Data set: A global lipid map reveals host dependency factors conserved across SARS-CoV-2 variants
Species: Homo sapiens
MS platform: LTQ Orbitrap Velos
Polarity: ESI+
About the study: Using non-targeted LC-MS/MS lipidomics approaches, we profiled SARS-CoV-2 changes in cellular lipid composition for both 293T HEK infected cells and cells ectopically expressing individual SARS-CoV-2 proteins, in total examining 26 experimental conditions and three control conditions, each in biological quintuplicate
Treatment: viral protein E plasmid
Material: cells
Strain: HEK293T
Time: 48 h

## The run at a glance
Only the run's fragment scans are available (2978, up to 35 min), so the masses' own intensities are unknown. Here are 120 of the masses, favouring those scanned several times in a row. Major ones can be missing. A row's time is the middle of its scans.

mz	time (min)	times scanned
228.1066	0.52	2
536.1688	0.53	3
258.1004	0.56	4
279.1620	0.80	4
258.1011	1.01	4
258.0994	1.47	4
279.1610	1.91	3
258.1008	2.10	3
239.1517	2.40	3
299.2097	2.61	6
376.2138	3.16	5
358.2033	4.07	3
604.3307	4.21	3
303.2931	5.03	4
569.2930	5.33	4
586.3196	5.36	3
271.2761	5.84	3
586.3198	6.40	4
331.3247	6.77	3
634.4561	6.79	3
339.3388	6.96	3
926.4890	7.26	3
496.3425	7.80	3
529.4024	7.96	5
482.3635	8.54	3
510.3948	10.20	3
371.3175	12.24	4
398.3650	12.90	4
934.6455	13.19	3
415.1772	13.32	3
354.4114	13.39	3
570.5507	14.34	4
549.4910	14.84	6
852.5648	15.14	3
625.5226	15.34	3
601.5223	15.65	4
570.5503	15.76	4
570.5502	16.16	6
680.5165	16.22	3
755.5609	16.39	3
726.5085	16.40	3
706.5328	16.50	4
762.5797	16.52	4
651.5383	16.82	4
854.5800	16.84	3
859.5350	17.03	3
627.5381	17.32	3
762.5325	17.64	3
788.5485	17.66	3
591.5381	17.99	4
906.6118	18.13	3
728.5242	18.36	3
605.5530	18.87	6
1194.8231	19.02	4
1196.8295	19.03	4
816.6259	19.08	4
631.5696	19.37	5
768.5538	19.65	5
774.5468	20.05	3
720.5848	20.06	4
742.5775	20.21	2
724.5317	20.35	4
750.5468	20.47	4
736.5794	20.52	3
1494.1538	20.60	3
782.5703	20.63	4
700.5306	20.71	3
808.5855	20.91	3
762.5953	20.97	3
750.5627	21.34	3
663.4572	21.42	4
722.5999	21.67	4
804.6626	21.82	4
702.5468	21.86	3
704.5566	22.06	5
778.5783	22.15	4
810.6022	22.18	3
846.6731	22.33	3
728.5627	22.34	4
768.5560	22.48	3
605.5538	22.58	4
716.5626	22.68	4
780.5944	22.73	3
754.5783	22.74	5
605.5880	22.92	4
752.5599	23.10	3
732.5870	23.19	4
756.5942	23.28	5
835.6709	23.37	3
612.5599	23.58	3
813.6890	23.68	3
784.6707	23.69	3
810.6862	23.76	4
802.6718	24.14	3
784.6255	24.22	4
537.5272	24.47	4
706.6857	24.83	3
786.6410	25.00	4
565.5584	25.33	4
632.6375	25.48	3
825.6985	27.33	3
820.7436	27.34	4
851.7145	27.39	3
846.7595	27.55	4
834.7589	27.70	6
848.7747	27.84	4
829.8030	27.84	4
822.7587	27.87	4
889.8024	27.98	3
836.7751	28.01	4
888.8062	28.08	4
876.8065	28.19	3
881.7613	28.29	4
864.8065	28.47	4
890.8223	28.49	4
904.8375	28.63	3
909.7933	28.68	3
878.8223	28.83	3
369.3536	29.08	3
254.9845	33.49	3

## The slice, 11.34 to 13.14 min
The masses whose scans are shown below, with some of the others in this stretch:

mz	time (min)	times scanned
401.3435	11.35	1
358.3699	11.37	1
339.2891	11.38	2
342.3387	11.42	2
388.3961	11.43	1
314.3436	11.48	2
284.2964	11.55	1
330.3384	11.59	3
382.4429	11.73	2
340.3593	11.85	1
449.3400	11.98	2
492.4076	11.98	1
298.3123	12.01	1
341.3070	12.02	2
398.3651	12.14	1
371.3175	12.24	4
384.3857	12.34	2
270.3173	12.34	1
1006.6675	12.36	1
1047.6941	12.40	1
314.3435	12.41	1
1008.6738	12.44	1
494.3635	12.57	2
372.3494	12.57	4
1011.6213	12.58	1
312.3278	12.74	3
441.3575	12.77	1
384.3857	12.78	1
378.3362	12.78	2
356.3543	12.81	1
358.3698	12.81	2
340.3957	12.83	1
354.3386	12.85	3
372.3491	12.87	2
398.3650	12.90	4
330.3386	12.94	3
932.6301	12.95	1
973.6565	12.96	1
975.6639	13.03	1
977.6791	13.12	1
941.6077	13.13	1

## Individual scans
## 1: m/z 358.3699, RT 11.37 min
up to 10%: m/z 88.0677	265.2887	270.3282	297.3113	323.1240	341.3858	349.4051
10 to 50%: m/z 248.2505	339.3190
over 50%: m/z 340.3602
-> The ion is C22H48NO2+.
Assigned peaks: 340.3602 = C22H46NO+

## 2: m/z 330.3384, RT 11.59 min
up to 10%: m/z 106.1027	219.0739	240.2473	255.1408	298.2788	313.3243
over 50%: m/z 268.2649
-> The ion is C20H44NO2+.
Assigned peaks: 268.2649 = C17H34NO+
Candidates for C20H40O2 [M+NH4]+, with the chance of each: eicosanoate, CCCCCCCCCCCCCCCCCCCC(=O)O, p=0.19; ethyl stearate, CCCCCCCCCCCCCCCCCC(=O)OCC, p=0.05; Octadecyl acetate, CCCCCCCCCCCCCCCCCCOC(C)=O, p=0.03; none of these, p=0.73

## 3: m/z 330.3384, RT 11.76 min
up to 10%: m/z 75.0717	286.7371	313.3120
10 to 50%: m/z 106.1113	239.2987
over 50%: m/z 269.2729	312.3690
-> The ion is C20H44NO2+.

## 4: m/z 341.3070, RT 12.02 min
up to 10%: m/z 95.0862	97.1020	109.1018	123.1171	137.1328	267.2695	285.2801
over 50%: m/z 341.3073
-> The ion is C21H41O3+. Class: Glycerolipids.
Assigned peaks: 341.3073 = C21H41O3+ (precursor); 285.2801 = C18H37O2+; 267.2695 = C18H35O+; 137.1328 = C10H17+; 123.1171 = C9H15+; 109.1018 = C8H13+; 97.1020 = C7H13+; 95.0862 = C7H11+

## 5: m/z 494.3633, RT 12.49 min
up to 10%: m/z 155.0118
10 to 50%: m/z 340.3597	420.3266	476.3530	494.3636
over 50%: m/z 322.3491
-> [M+H]+ of LPE O-20:1, C25H52NO6P.
Assigned peaks: 494.3636 = C25H53NO6P+ (precursor); 476.3530 = C25H51NO5P+; 420.3266 = C22H47NO4P+; 340.3597 = C22H46NO+; 322.3491 = C22H44N+; 155.0118 = C3H8O5P+

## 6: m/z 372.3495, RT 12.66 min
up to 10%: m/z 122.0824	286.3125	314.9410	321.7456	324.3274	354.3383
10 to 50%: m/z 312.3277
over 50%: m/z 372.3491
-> The ion is C22H46NO3+.
Assigned peaks: 372.3491 = C22H46NO3+ (precursor); 354.3383 = C22H44NO2+; 324.3274 = C21H42NO+; 312.3277 = C20H42NO+; 286.3125 = C18H40NO+; 122.0824 = C4H12NO3+
Candidates for C22H45NO3 [M+H]+, with the chance of each: N,N-bis(2-hydroxyethyl)octadec-9-en-1-amine oxide, CCCCCCCCC=CCCCCCCCC[N+]([O-])(CCO)CCO, p=0.24; none of these, p=0.76

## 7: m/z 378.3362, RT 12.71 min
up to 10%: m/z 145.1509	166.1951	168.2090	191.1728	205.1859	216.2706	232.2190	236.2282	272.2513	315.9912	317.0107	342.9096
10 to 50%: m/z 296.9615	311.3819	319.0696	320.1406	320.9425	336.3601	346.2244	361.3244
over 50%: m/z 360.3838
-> The ion is C22H45NNaO2+. Another ion of the same compound would help confirm this. Much of the strong signal is not assigned to this ion.

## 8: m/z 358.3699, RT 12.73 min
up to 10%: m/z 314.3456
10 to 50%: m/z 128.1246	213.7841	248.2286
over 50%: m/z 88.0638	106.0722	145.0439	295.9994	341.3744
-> Best ion formula, uncertain: C22H48NO2+. Much of the strong signal is not assigned to this ion.

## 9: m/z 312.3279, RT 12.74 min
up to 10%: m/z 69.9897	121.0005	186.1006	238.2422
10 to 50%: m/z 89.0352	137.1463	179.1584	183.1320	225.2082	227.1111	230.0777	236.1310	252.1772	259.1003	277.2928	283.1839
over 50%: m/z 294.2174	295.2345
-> Best ion formula, uncertain: C20H42NO+. A better scan would help confirm this. Much of the strong signal is not assigned to this ion.

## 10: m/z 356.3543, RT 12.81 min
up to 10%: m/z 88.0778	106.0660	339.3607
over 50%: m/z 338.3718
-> Best ion formula, uncertain: C22H46NO2+. Much of the strong signal is not assigned to this ion.

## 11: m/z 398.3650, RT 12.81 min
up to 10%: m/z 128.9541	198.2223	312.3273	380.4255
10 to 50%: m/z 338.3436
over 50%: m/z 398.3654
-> The ion is C24H48NO3+.
Assigned peaks: 398.3654 = C24H48NO3+ (precursor); 338.3436 = C22H44NO+; 312.3273 = C20H42NO+; 198.2223 = C13H28N+

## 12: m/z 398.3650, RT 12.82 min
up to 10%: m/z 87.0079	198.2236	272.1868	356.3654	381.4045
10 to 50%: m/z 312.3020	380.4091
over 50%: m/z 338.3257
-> The ion is C24H48NO3+. A better scan would help confirm this. Much of the strong signal is not assigned to this ion.

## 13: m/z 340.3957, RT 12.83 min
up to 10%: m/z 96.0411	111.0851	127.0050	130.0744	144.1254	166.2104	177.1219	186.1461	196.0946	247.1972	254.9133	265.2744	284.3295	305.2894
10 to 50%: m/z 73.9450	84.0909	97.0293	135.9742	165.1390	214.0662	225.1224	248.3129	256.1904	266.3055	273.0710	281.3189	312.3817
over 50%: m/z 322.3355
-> Small ions: 97.0293 C5H5O2+.

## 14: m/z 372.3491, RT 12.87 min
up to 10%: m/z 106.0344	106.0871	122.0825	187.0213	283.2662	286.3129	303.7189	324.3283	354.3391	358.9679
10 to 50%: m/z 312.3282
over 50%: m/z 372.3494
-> The ion is C22H46NO3+.
Assigned peaks: 372.3494 = C22H46NO3+ (precursor); 354.3391 = C22H44NO2+; 324.3283 = C21H42NO+; 312.3282 = C20H42NO+; 286.3129 = C18H40NO+; 122.0825 = C4H12NO3+; 106.0871 = C4H12NO2+
Candidates for C22H45NO3 [M+H]+, with the chance of each: N,N-bis(2-hydroxyethyl)octadec-9-en-1-amine oxide, CCCCCCCCC=CCCCCCCCC[N+]([O-])(CCO)CCO, p=0.24; none of these, p=0.76

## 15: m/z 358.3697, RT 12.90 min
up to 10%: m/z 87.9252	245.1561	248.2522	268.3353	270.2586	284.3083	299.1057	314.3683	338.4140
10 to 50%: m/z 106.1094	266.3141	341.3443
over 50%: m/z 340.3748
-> The ion is C22H48NO2+.

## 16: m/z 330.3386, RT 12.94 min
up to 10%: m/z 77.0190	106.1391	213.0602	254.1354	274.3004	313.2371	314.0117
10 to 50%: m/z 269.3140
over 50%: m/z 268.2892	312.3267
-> Best ion formula, uncertain: C20H44NO2+. A better scan would help confirm this. Much of the strong signal is not assigned to this ion.

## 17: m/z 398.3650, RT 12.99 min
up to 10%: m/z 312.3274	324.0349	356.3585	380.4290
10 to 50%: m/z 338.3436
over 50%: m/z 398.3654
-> The ion is C24H48NO3+. Class: Carboxylic acids and derivatives.
Assigned peaks: 398.3654 = C24H48NO3+ (precursor); 338.3436 = C22H44NO+; 312.3274 = C20H42NO+

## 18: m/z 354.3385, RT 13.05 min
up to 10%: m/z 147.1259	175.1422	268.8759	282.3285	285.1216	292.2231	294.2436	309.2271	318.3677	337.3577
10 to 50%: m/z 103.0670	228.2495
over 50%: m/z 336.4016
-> Best ion formula, uncertain: C22H44NO2+. Much of the strong signal is not assigned to this ion.

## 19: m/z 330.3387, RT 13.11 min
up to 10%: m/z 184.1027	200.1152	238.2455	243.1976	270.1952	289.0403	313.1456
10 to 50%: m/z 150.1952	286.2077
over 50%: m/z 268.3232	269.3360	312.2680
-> Best ion formula, uncertain: C20H44NO2+. Much of the strong signal is not assigned to this ion.

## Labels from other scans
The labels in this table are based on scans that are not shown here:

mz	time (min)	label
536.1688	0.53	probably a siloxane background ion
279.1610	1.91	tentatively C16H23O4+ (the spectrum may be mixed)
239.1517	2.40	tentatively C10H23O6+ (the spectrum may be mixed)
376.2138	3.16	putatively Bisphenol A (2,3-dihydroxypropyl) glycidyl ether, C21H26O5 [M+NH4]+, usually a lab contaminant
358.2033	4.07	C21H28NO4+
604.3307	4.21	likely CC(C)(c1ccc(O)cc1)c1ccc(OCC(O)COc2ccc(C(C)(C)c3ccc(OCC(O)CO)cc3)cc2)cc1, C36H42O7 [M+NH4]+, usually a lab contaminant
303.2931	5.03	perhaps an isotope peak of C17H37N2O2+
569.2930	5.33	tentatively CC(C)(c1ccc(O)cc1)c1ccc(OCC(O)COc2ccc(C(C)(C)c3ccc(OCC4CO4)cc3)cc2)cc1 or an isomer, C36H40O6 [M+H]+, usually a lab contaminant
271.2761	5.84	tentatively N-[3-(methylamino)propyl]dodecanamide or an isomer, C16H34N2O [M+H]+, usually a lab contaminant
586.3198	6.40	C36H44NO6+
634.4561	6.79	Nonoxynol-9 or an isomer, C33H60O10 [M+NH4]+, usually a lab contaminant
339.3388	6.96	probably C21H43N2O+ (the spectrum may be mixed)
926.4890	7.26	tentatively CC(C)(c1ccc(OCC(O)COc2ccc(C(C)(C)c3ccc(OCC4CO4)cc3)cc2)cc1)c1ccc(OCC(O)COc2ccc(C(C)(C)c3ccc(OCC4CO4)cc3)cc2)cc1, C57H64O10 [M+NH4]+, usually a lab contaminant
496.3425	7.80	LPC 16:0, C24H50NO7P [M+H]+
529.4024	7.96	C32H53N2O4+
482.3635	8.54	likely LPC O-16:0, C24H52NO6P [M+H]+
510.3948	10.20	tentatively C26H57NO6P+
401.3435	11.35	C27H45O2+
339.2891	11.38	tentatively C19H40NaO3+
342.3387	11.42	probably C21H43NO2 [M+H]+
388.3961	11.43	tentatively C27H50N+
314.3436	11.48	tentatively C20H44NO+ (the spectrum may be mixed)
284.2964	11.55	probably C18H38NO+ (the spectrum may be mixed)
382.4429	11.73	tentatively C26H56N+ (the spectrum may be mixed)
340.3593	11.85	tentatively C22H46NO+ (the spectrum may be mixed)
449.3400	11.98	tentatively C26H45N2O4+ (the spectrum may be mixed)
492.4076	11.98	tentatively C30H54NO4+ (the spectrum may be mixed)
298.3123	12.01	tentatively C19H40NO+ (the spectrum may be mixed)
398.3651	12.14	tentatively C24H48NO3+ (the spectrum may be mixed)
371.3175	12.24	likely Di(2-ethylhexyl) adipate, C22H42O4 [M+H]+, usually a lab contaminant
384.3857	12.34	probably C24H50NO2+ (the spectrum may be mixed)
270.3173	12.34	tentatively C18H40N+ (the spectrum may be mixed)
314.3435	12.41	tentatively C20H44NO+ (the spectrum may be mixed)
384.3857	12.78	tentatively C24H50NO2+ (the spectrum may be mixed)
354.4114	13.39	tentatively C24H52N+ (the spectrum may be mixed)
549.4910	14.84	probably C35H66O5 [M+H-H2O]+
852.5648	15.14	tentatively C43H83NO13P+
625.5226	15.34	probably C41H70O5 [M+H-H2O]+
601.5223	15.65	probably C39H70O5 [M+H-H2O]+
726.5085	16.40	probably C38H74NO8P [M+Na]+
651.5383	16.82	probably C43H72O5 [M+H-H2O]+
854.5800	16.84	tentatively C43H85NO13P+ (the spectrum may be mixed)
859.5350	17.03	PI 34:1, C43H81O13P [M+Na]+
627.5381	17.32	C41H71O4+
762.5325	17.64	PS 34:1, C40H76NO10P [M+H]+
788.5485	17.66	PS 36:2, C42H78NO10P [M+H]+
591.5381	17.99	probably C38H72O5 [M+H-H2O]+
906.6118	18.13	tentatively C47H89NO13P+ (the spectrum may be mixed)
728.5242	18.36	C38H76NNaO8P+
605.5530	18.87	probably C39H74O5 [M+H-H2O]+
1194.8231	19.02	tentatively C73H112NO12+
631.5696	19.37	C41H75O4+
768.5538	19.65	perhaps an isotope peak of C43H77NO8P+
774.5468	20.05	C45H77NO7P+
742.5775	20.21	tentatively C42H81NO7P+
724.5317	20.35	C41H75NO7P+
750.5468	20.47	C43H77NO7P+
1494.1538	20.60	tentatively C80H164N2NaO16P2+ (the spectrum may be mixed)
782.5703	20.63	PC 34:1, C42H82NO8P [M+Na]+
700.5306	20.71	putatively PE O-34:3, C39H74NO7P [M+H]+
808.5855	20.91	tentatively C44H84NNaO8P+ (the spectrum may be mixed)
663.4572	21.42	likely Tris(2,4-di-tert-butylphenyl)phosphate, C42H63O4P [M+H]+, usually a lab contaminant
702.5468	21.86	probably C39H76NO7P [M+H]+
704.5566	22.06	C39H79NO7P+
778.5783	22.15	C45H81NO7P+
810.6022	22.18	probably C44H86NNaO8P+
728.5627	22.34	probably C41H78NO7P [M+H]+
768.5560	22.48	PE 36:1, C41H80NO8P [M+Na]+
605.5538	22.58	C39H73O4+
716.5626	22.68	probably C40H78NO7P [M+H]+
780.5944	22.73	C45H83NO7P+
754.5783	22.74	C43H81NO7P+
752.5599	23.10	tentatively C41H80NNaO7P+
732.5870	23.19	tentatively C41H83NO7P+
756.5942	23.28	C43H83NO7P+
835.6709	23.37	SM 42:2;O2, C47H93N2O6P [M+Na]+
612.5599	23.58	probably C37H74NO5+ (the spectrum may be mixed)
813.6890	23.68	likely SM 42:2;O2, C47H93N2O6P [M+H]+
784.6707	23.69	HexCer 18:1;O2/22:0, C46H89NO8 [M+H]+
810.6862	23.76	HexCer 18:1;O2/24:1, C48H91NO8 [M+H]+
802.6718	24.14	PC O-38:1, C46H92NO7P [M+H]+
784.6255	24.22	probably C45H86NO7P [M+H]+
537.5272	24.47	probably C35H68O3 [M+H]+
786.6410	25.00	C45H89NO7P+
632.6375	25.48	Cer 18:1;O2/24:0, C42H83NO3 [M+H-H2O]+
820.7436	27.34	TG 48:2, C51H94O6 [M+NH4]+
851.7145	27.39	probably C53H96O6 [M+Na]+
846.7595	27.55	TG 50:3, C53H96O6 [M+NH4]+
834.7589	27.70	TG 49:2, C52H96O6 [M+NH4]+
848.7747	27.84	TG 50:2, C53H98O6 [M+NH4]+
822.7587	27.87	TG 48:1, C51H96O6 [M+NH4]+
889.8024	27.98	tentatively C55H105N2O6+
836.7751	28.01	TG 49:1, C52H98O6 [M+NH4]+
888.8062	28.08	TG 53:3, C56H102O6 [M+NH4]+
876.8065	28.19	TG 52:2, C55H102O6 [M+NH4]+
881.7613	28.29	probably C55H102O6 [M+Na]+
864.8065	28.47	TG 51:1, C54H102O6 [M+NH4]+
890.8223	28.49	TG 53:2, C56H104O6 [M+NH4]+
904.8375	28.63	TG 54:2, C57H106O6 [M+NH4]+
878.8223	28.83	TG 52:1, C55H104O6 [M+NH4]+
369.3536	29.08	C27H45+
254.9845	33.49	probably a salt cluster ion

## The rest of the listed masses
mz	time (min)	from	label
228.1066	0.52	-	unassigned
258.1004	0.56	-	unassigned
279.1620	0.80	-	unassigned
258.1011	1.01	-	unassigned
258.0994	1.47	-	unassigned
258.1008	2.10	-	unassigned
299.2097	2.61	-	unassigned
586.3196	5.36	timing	probably [M+NH4]+ of the molecule that gives 569.2930 (C36H40O6), usually a lab contaminant
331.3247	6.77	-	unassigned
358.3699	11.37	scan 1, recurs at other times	C22H48NO2+ (perhaps background, or a peak's tail)
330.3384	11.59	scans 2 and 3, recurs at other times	C20H44NO2+ (perhaps background, or a peak's tail)
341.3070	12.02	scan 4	C21H41O3+
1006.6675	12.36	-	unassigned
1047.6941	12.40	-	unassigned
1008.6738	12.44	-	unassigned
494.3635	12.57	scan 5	LPE O-20:1, C25H52NO6P [M+H]+
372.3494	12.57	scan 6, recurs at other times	C22H46NO3+ (perhaps background, or a peak's tail)
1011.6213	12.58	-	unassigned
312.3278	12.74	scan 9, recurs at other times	tentatively C20H42NO+ (the spectrum may be mixed) (perhaps background, or a peak's tail)
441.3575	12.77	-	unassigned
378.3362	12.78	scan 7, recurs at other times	probably C22H45NNaO2+ (the spectrum may be mixed) (perhaps background, or a peak's tail)
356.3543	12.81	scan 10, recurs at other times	tentatively C22H46NO2+ (the spectrum may be mixed) (perhaps background, or a peak's tail)
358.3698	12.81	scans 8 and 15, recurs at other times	tentatively C22H48NO2+ (the spectrum may be mixed) (perhaps background, or a peak's tail)
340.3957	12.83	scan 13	unassigned
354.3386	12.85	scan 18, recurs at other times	tentatively C22H44NO2+ (the spectrum may be mixed) (perhaps background, or a peak's tail)
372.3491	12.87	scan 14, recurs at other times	C22H46NO3+ (perhaps background, or a peak's tail)
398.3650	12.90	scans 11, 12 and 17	C24H48NO3+
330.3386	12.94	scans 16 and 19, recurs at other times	tentatively C20H44NO2+ (the spectrum may be mixed) (perhaps background, or a peak's tail)
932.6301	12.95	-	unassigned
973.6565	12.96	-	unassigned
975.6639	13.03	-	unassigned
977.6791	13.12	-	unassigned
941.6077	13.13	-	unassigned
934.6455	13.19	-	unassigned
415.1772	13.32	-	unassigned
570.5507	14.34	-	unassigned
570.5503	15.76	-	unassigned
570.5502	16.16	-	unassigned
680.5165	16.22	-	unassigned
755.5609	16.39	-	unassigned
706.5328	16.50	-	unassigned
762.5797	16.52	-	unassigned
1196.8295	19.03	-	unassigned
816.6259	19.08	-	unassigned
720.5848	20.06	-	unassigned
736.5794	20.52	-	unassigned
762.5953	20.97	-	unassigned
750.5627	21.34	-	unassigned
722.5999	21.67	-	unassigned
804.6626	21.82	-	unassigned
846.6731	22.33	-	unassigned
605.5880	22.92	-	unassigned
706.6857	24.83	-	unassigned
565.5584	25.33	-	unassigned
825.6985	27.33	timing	probably [M+Na]+ of the molecule that gives 820.7436 (TG 48:2)
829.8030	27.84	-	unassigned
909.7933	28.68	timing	probably [M+Na]+ of the molecule that gives 904.8375 (TG 54:2)

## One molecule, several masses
- At 5.33 min, 2 masses probably come from one molecule, tentatively CC(C)(c1ccc(O)cc1)c1ccc(OCC(O)COc2ccc(C(C)(C)c3ccc(OCC4CO4)cc3)cc2)cc1 or an isomer (C36H40O6), usually a lab contaminant: 569.2930 [M+H]+ and 586.3196 [M+NH4]+.
- At 27.34 min, 2 masses probably come from one molecule, TG 48:2 (C51H94O6): 820.7436 [M+NH4]+ and 825.6985 [M+Na]+.
- At 28.63 min, 2 masses probably come from one molecule, TG 54:2 (C57H106O6): 904.8375 [M+NH4]+ and 909.7933 [M+Na]+.